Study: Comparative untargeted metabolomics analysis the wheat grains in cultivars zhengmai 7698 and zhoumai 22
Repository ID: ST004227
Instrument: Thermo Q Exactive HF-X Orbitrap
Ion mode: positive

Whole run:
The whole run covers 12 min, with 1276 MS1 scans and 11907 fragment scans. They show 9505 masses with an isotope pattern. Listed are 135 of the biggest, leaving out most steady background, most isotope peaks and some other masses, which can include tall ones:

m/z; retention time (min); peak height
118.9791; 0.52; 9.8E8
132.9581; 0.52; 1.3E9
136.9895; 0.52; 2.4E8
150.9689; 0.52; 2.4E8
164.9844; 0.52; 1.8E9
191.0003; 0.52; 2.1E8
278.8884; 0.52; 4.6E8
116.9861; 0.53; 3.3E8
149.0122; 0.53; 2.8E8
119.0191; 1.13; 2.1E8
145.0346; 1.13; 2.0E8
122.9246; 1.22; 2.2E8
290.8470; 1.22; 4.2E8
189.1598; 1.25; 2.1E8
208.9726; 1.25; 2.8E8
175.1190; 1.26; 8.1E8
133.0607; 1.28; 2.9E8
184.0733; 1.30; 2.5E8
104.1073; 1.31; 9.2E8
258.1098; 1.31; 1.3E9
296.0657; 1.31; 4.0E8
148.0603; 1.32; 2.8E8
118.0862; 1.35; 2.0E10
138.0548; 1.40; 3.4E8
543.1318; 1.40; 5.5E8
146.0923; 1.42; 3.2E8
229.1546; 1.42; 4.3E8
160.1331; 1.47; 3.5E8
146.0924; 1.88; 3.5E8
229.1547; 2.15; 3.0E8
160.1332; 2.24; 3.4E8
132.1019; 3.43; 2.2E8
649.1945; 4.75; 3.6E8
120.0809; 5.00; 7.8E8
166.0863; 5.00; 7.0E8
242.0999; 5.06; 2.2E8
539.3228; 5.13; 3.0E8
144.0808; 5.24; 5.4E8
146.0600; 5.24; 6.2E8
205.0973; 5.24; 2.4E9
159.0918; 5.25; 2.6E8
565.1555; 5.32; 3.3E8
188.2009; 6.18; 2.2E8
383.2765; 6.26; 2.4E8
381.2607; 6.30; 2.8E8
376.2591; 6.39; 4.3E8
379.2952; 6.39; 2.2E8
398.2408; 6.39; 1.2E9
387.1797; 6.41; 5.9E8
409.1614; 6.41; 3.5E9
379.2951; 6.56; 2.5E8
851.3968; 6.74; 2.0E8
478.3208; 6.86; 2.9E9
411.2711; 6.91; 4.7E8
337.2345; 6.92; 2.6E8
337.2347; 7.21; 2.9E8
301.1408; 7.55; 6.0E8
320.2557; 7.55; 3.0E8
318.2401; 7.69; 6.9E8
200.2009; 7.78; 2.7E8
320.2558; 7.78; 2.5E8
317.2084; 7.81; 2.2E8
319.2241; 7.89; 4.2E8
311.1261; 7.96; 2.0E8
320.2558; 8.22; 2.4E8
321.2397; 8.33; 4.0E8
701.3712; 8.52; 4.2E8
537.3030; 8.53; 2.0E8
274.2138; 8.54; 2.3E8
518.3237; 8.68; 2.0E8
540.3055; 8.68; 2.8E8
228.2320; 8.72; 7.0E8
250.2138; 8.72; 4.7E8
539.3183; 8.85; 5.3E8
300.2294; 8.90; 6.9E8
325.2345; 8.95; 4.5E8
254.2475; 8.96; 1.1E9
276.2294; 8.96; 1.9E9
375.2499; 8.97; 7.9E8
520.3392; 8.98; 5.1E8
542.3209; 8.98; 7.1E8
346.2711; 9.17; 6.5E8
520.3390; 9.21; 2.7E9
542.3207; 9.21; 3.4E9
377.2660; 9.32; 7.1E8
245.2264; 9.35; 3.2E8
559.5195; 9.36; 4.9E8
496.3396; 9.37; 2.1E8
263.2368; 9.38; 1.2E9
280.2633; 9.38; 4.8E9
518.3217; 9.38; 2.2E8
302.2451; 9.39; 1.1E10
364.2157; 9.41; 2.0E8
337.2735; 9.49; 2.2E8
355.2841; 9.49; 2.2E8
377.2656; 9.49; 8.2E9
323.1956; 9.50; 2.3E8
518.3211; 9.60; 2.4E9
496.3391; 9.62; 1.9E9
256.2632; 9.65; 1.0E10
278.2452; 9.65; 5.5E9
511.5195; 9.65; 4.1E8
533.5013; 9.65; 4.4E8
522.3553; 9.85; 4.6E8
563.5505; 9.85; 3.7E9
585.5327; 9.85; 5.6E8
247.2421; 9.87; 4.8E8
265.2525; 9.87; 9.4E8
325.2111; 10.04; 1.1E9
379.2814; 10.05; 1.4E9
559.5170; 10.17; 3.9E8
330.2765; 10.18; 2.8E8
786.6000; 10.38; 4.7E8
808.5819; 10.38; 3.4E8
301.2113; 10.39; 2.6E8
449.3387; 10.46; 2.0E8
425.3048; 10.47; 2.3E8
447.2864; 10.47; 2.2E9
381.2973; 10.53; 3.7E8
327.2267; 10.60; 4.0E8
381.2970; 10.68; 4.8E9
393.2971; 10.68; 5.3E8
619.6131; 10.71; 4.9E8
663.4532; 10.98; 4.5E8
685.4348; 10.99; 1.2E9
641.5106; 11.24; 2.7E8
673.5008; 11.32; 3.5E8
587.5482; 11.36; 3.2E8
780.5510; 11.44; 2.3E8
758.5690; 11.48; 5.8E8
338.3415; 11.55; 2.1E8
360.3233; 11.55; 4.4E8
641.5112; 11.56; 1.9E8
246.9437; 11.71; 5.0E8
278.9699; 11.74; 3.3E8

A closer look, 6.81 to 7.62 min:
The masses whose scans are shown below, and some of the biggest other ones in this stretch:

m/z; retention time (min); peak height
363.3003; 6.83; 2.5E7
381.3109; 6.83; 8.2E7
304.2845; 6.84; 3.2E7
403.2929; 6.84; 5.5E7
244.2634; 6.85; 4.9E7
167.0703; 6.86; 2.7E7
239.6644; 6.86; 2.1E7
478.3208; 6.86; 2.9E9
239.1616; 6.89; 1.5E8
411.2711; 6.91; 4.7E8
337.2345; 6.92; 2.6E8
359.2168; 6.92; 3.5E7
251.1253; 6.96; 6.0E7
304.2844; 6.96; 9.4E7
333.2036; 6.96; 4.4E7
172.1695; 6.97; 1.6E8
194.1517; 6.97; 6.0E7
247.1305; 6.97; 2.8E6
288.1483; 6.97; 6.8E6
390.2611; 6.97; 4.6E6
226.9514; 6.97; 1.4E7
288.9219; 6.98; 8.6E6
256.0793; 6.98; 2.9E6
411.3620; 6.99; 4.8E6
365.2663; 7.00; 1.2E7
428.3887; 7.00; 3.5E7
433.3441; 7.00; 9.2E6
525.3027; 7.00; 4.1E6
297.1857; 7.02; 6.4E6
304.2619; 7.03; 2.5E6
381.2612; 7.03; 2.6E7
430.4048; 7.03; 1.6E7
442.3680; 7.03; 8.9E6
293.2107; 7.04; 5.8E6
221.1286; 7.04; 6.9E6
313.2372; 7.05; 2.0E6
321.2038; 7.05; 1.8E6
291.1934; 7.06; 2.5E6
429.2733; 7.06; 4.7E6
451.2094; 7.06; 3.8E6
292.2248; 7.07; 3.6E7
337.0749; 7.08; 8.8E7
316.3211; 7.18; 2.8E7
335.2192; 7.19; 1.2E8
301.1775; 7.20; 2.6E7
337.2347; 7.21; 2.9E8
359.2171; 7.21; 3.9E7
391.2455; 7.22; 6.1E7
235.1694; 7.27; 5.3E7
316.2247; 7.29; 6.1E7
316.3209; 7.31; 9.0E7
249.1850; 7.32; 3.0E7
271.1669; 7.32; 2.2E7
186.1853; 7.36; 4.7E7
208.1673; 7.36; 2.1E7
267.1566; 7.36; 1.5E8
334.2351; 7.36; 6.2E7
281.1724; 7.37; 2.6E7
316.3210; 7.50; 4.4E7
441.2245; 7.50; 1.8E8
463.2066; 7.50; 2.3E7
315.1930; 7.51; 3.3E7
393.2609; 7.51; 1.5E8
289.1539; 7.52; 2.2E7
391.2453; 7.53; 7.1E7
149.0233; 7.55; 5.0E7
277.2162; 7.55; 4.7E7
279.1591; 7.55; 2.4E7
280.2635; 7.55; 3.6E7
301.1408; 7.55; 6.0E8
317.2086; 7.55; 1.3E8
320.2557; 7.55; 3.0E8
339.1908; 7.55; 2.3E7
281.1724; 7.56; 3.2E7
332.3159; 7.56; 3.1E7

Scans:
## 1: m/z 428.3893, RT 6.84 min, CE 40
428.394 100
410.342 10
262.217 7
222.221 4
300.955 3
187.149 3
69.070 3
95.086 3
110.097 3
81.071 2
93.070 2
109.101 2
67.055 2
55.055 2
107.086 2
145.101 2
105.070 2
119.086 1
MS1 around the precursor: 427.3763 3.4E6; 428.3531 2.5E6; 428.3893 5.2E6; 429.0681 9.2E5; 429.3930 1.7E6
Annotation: By mass alone: 110.097 C7H12N+, 95.086 C7H11+, 93.070 C7H9+, 81.071 C6H9+, 69.070 C5H9+. No formula scored well. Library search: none.

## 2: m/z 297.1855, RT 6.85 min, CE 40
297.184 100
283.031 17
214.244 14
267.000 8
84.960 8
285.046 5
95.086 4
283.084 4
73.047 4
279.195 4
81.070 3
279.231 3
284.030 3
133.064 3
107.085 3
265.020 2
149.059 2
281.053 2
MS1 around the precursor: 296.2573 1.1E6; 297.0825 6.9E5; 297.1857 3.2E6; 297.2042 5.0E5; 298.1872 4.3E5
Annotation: Reads as magnesium adduct ion (MgC14H29N2OS+). A better scan would help confirm this.

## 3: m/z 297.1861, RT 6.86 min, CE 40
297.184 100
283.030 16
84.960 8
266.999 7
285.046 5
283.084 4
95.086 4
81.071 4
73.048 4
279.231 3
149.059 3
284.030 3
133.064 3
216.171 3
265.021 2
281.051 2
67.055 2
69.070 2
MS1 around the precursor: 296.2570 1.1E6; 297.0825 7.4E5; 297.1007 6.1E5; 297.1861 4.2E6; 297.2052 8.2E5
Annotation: Reads as magnesium adduct ion (MgC14H29N2OS+). A better scan would help confirm this.

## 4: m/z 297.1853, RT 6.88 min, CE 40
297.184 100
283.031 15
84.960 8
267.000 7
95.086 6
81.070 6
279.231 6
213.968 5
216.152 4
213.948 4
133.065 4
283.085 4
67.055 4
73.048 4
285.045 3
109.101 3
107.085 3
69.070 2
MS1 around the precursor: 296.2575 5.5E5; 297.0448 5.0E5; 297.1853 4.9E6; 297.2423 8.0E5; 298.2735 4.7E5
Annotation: Reads as magnesium adduct ion (MgC14H29N2OS+). A better scan would help confirm this.

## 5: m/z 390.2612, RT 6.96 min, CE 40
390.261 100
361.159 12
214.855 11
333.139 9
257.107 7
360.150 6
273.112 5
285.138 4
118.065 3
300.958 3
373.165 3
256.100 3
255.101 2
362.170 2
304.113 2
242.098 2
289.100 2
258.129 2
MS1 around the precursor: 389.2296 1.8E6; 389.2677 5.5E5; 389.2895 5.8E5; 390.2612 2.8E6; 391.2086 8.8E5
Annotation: Ion formula probably C21H37NNaO4+. This ion alone may not settle the call.

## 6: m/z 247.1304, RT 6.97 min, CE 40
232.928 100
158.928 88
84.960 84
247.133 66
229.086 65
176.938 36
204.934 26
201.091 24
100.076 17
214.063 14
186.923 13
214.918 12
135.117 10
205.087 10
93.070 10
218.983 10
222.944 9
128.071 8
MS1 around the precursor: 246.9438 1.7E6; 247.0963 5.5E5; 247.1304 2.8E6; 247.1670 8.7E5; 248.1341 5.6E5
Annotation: Ion formula probably C13H20NaO3+. A better scan would help confirm this. Some main peaks are unassigned, so the spectrum may be mixed. The spectrum may be mixed.

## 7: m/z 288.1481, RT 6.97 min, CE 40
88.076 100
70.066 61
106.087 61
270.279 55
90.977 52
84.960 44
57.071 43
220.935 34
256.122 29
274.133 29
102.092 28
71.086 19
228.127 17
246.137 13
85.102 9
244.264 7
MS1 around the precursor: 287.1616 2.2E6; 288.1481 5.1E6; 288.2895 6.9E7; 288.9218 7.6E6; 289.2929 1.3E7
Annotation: By mass alone: 106.087 C4H12NO2+, 102.092 C5H12NO+, 88.076 C4H10NO+, 70.066 C4H8N+, 57.071 C4H9+. Possible markers: 70.066 (proline immonium). No formula scored well. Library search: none. The spectrum may be mixed.

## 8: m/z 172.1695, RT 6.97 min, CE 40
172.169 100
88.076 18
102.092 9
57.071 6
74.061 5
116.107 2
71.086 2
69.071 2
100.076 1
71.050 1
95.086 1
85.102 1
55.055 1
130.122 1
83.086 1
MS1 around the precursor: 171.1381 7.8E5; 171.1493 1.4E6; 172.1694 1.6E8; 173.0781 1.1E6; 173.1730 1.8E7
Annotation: Precursor loses C4H8 to 116.107. [M+H]+ of C10H21NO, probably Decanamide, CCCCCCCCCC(N)=O. Likely class: Fatty Acyls.
Structure candidates for C10H21NO [M+H]+, most likely first:
  Decanamide, CCCCCCCCCC(N)=O (74%)
  something else (26%)

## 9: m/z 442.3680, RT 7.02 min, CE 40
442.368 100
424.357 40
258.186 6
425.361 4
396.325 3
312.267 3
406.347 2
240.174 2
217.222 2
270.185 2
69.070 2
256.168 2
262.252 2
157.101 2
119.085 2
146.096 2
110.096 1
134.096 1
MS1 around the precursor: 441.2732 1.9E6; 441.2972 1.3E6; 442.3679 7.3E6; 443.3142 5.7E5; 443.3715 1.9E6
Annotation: Composition C29H48NO2+; not identified further.

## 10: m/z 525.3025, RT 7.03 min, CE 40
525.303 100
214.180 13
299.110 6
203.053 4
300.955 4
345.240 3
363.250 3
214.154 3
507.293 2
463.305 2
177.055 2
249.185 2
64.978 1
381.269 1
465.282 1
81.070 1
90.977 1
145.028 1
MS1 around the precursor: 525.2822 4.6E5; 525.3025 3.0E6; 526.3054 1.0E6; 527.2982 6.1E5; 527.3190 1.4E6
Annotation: Precursor loses H2O to 507.293, C6H10O5 to 363.250, C6H12O6 to 345.240. Composition C26H46NaO9+; not identified further. A better scan would help confirm this.

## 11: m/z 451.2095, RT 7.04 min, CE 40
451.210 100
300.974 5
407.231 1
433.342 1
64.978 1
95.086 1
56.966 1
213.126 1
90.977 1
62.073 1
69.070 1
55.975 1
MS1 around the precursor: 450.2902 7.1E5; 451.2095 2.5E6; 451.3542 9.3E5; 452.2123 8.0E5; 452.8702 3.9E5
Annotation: By mass alone: 95.086 C7H11+, 69.070 C5H9+. No formula scored well. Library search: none.

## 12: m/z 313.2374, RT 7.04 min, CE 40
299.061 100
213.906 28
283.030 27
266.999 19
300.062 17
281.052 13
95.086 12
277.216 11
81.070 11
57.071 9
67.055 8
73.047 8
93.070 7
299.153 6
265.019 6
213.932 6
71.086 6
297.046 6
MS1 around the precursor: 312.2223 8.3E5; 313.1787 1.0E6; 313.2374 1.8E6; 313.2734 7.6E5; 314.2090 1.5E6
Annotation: By mass alone: 95.086 C7H11+, 93.070 C7H9+, 81.070 C6H9+, 67.055 C5H7+, 57.071 C4H9+. No formula scored well. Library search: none. The spectrum may be mixed.

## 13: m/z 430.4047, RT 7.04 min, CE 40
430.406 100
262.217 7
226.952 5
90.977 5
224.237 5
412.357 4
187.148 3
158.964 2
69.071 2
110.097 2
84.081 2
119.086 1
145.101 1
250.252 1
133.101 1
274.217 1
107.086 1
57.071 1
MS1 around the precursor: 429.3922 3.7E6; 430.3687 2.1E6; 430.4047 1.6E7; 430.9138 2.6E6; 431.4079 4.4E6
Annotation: By mass alone: 145.101 C11H13+, 119.086 C9H11+, 110.097 C7H12N+, 84.081 C5H10N+, 69.071 C5H9+. Possible markers: 84.081 (lysine or pipecolate immonium). No formula scored well. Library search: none.

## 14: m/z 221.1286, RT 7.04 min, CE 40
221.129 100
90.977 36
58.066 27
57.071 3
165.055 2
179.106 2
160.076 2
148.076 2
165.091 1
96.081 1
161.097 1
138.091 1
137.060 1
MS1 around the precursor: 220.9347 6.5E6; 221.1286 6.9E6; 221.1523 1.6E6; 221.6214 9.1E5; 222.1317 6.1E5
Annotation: Likely formula C12H16N2O2 ([M+H]+, ion C12H17N2O2+). The spectrum may be mixed.

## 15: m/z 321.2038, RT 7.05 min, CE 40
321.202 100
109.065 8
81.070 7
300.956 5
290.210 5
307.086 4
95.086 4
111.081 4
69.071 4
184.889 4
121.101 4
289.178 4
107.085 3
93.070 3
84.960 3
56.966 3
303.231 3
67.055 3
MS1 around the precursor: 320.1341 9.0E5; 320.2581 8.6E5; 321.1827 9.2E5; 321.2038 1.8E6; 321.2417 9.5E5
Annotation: Precursor loses CH4O to 289.178. By mass alone: 111.081 C7H11O+, 109.065 C7H9O+, 95.086 C7H11+, 81.070 C6H9+, 69.071 C5H9+. No formula scored well. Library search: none. The spectrum may be mixed.

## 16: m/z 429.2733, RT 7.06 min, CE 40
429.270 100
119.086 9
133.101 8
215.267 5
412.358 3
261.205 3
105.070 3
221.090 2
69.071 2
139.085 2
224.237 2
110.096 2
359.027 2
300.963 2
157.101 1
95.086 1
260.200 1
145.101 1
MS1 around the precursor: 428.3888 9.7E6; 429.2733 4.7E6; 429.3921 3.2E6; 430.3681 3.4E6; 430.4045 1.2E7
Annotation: By mass alone: 133.101 C10H13+, 119.086 C9H11+, 105.070 C8H9+, 95.086 C7H11+, 69.071 C5H9+. No formula scored well. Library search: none. The spectrum may be mixed.

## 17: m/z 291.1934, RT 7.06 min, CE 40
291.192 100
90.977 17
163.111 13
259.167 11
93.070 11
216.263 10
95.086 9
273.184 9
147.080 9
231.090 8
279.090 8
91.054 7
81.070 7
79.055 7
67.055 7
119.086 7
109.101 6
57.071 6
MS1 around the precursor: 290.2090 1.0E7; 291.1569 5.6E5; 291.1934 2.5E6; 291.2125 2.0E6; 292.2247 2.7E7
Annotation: Precursor loses H2O to 273.184, CH4O to 259.167. By mass alone: 95.086 C7H11+, 93.070 C7H9+, 91.054 C7H7+, 81.070 C6H9+, 79.055 C6H7+. Possible markers: 91.054 (benzyl or tropylium). No formula scored well. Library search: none. The spectrum may be mixed.

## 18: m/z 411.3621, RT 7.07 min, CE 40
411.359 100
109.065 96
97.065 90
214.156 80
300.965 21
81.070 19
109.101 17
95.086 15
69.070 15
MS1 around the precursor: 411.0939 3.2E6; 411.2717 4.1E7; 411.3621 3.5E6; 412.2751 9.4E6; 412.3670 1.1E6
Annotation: Ion formula probably C29H47O+. Likely class: Steroids and steroid derivatives. The spectrum may be mixed.
Structure candidates for C29H46O [M+H]+, most likely first:
  Stigmasta-4,22-dien-3-one, CCC(C=CC(C)C1CCC2C3CCC4=CC(=O)CCC4(C)C3CCC12C)C(C)C (20%)
  CCC(=CCC(C)C)C(C)C1CCC2C3CCC4=CC(=O)CCC4(C)C3CCC12C (9%)
  CC(C)=C(C)CCC(C)C1CCC2C3C(C)CC4=CC(=O)CCC4(C)C3CCC12C (8%)
  C=C(CCC(C)C1CCC2C3CCC4=CC(=O)CCC4(C)C3CCC12C)C(C)(C)C (7%)
  C=C(C)C(C)(C)CCC(C)C1CCC2C3CCC4=CC(=O)CCC4(C)C3CCC12C (6%)
  something else (50%)

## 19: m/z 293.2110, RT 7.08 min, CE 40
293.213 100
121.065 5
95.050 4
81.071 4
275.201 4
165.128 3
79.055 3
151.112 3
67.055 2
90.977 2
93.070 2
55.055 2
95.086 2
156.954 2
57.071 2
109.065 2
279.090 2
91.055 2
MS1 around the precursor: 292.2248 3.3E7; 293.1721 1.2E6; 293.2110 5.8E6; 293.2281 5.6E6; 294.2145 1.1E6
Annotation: Precursor loses H2O to 275.201. Composition C18H29O3+; not identified further. A better scan would help confirm this. The spectrum may be mixed.

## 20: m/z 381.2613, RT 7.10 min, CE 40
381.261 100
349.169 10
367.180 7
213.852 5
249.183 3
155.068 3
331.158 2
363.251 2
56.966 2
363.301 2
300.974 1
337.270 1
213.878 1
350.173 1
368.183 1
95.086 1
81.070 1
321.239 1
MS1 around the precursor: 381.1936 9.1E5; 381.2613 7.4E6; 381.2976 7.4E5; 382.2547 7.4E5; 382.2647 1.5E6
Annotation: Precursor loses H2O to 363.251. Composition C20H38NaO5+; not identified further. A better scan would help confirm this.

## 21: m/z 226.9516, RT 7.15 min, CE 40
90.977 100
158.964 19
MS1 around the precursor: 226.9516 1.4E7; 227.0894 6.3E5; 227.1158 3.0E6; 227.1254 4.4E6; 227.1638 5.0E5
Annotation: Likely salt cluster ion.

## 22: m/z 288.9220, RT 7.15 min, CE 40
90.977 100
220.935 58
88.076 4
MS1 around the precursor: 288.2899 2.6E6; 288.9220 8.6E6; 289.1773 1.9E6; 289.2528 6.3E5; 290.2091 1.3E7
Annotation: Likely inorganic or metal-containing ion.

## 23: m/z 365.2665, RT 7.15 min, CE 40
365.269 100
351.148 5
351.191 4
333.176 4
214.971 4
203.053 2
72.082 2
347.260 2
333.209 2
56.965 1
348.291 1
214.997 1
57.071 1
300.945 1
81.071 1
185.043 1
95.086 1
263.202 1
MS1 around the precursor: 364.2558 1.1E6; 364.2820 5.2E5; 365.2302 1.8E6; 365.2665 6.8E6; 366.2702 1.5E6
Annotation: By mass alone: 95.086 C7H11+, 81.071 C6H9+, 72.082 C4H10N+, 57.071 C4H9+. No formula scored well. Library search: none.

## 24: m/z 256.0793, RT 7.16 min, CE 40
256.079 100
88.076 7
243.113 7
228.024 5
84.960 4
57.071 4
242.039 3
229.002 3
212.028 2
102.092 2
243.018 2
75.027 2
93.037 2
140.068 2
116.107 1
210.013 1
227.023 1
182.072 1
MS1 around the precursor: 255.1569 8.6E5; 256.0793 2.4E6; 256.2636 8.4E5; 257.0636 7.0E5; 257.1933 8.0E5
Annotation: By mass alone: 102.092 C5H12NO+, 88.076 C4H10NO+, 57.071 C4H9+. No formula scored well. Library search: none.

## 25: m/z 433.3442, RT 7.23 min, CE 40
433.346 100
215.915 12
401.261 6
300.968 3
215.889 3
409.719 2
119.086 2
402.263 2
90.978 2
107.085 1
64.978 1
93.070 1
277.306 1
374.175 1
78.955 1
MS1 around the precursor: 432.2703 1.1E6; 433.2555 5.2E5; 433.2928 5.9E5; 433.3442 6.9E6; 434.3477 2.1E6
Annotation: Ion formula probably C29H46NaO+. This ion alone may not settle the call.

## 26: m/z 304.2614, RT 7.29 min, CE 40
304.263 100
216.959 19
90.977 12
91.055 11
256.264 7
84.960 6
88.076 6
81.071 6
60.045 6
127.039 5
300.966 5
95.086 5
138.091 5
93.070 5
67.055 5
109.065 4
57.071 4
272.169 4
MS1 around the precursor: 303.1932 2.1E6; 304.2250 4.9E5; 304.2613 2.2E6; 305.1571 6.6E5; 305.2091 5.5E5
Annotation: Composition C18H35NNaO+; not identified further. Likely class: Fatty Acyls. This ion alone may not settle the call.

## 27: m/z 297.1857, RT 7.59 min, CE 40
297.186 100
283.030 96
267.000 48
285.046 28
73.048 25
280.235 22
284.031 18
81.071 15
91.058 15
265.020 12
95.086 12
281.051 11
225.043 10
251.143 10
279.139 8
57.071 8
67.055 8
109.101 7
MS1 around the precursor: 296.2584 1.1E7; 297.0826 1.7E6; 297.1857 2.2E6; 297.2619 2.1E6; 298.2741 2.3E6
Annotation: Ion formula probably C20H25O2+. This ion alone may not settle the call. The spectrum may be mixed.

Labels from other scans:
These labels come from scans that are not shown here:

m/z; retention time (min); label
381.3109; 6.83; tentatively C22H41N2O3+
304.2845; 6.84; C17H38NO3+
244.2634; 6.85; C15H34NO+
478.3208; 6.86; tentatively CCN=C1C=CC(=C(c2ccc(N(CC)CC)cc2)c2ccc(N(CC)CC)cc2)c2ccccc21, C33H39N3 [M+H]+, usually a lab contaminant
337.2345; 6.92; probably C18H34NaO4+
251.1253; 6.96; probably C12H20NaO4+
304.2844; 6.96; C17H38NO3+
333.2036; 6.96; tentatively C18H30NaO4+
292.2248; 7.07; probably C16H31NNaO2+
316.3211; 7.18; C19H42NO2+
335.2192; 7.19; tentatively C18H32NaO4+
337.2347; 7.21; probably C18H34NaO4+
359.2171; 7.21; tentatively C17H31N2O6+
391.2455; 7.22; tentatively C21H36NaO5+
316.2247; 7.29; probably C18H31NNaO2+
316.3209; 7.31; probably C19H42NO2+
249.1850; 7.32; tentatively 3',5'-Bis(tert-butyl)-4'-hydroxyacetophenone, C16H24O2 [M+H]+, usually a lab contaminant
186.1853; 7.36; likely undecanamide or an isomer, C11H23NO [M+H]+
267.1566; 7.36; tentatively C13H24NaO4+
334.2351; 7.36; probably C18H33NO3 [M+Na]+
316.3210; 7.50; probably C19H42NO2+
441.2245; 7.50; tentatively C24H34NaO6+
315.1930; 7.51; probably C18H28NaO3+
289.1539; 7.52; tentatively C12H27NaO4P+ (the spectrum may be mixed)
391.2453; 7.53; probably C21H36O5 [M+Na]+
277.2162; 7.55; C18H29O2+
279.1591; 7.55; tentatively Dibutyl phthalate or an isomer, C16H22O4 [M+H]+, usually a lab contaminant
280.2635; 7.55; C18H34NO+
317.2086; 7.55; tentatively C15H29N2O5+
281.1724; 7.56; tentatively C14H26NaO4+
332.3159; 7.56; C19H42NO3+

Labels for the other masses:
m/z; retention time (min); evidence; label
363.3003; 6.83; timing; probably [M+H-H2O]+ of the molecule that gives 381.3109 (tentatively C22H40N2O3)
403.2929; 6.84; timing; probably [M+Na]+ of the molecule that gives 381.3109 (tentatively C22H40N2O3)
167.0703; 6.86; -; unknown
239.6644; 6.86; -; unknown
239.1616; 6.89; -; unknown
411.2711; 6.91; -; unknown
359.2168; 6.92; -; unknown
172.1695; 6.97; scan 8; likely Decanamide, C10H21NO [M+H]+
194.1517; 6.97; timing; probably [M+Na]+ of the molecule that gives 172.1695 (likely Decanamide)
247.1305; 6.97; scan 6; tentatively C13H20NaO3+ (the spectrum may be mixed)
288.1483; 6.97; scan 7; unknown
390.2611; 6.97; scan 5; tentatively C21H37NNaO4+
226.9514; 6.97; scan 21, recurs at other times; probably a salt cluster ion (perhaps background, or a peak's tail)
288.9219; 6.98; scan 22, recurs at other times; probably an inorganic or metal-containing ion (perhaps background, or a peak's tail)
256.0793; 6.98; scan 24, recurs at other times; unknown (perhaps background, or a peak's tail)
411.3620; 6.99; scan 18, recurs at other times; tentatively C29H47O+ (the spectrum may be mixed) (perhaps background, or a peak's tail)
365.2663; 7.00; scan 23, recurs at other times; unknown (perhaps background, or a peak's tail)
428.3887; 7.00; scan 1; unknown
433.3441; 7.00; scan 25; tentatively C29H46NaO+
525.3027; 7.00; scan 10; probably C26H46NaO9+
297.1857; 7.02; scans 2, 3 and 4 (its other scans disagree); probably a magnesium adduct ion
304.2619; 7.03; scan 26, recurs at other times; probably C18H35NNaO+ (perhaps background, or a peak's tail)
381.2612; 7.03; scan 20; probably C20H38NaO5+
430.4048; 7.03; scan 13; unknown
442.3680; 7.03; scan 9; C29H48NO2+
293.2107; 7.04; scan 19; probably C18H29O3+ (the spectrum may be mixed)
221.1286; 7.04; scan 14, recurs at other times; probably C12H16N2O2 [M+H]+ (the spectrum may be mixed) (perhaps background, or a peak's tail)
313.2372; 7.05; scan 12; unknown
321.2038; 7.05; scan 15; unknown
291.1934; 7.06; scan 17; unknown
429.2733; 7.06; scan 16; unknown
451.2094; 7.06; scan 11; unknown
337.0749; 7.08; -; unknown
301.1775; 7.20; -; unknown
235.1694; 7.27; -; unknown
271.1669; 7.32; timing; probably [M+Na]+ of the molecule that gives 249.1850 (tentatively 3',5'-Bis(tert-butyl)-4'-hydroxyacetophenone), usually a lab contaminant
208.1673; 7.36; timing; probably [M+Na]+ of the molecule that gives 186.1853 (likely undecanamide or an isomer)
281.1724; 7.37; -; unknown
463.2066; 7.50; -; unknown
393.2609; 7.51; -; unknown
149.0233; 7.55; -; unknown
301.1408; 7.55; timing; probably [M+Na]+ of the molecule that gives 279.1591 (tentatively Dibutyl phthalate or an isomer), usually a lab contaminant
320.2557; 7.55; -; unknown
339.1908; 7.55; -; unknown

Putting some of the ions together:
- At 6.83 min, 3 masses probably come from one molecule, C22H40N2O3: 381.3109 [M+H]+, 403.2929 [M+Na]+ and 363.3003 [M+H-H2O]+.
- At 6.97 min, 2 masses probably come from one molecule, likely Decanamide (C10H21NO): 172.1695 [M+H]+ and 194.1517 [M+Na]+.
- At 7.32 min, 2 masses probably come from one molecule, tentatively 3',5'-Bis(tert-butyl)-4'-hydroxyacetophenone (C16H24O2), usually a lab contaminant: 249.1850 [M+H]+ and 271.1669 [M+Na]+.
- At 7.36 min, 2 masses probably come from one molecule, likely undecanamide or an isomer (C11H23NO): 186.1853 [M+H]+ and 208.1673 [M+Na]+.
- At 7.55 min, 2 masses probably come from one molecule, tentatively Dibutyl phthalate or an isomer (C16H22O4), usually a lab contaminant: 279.1591 [M+H]+ and 301.1408 [M+Na]+.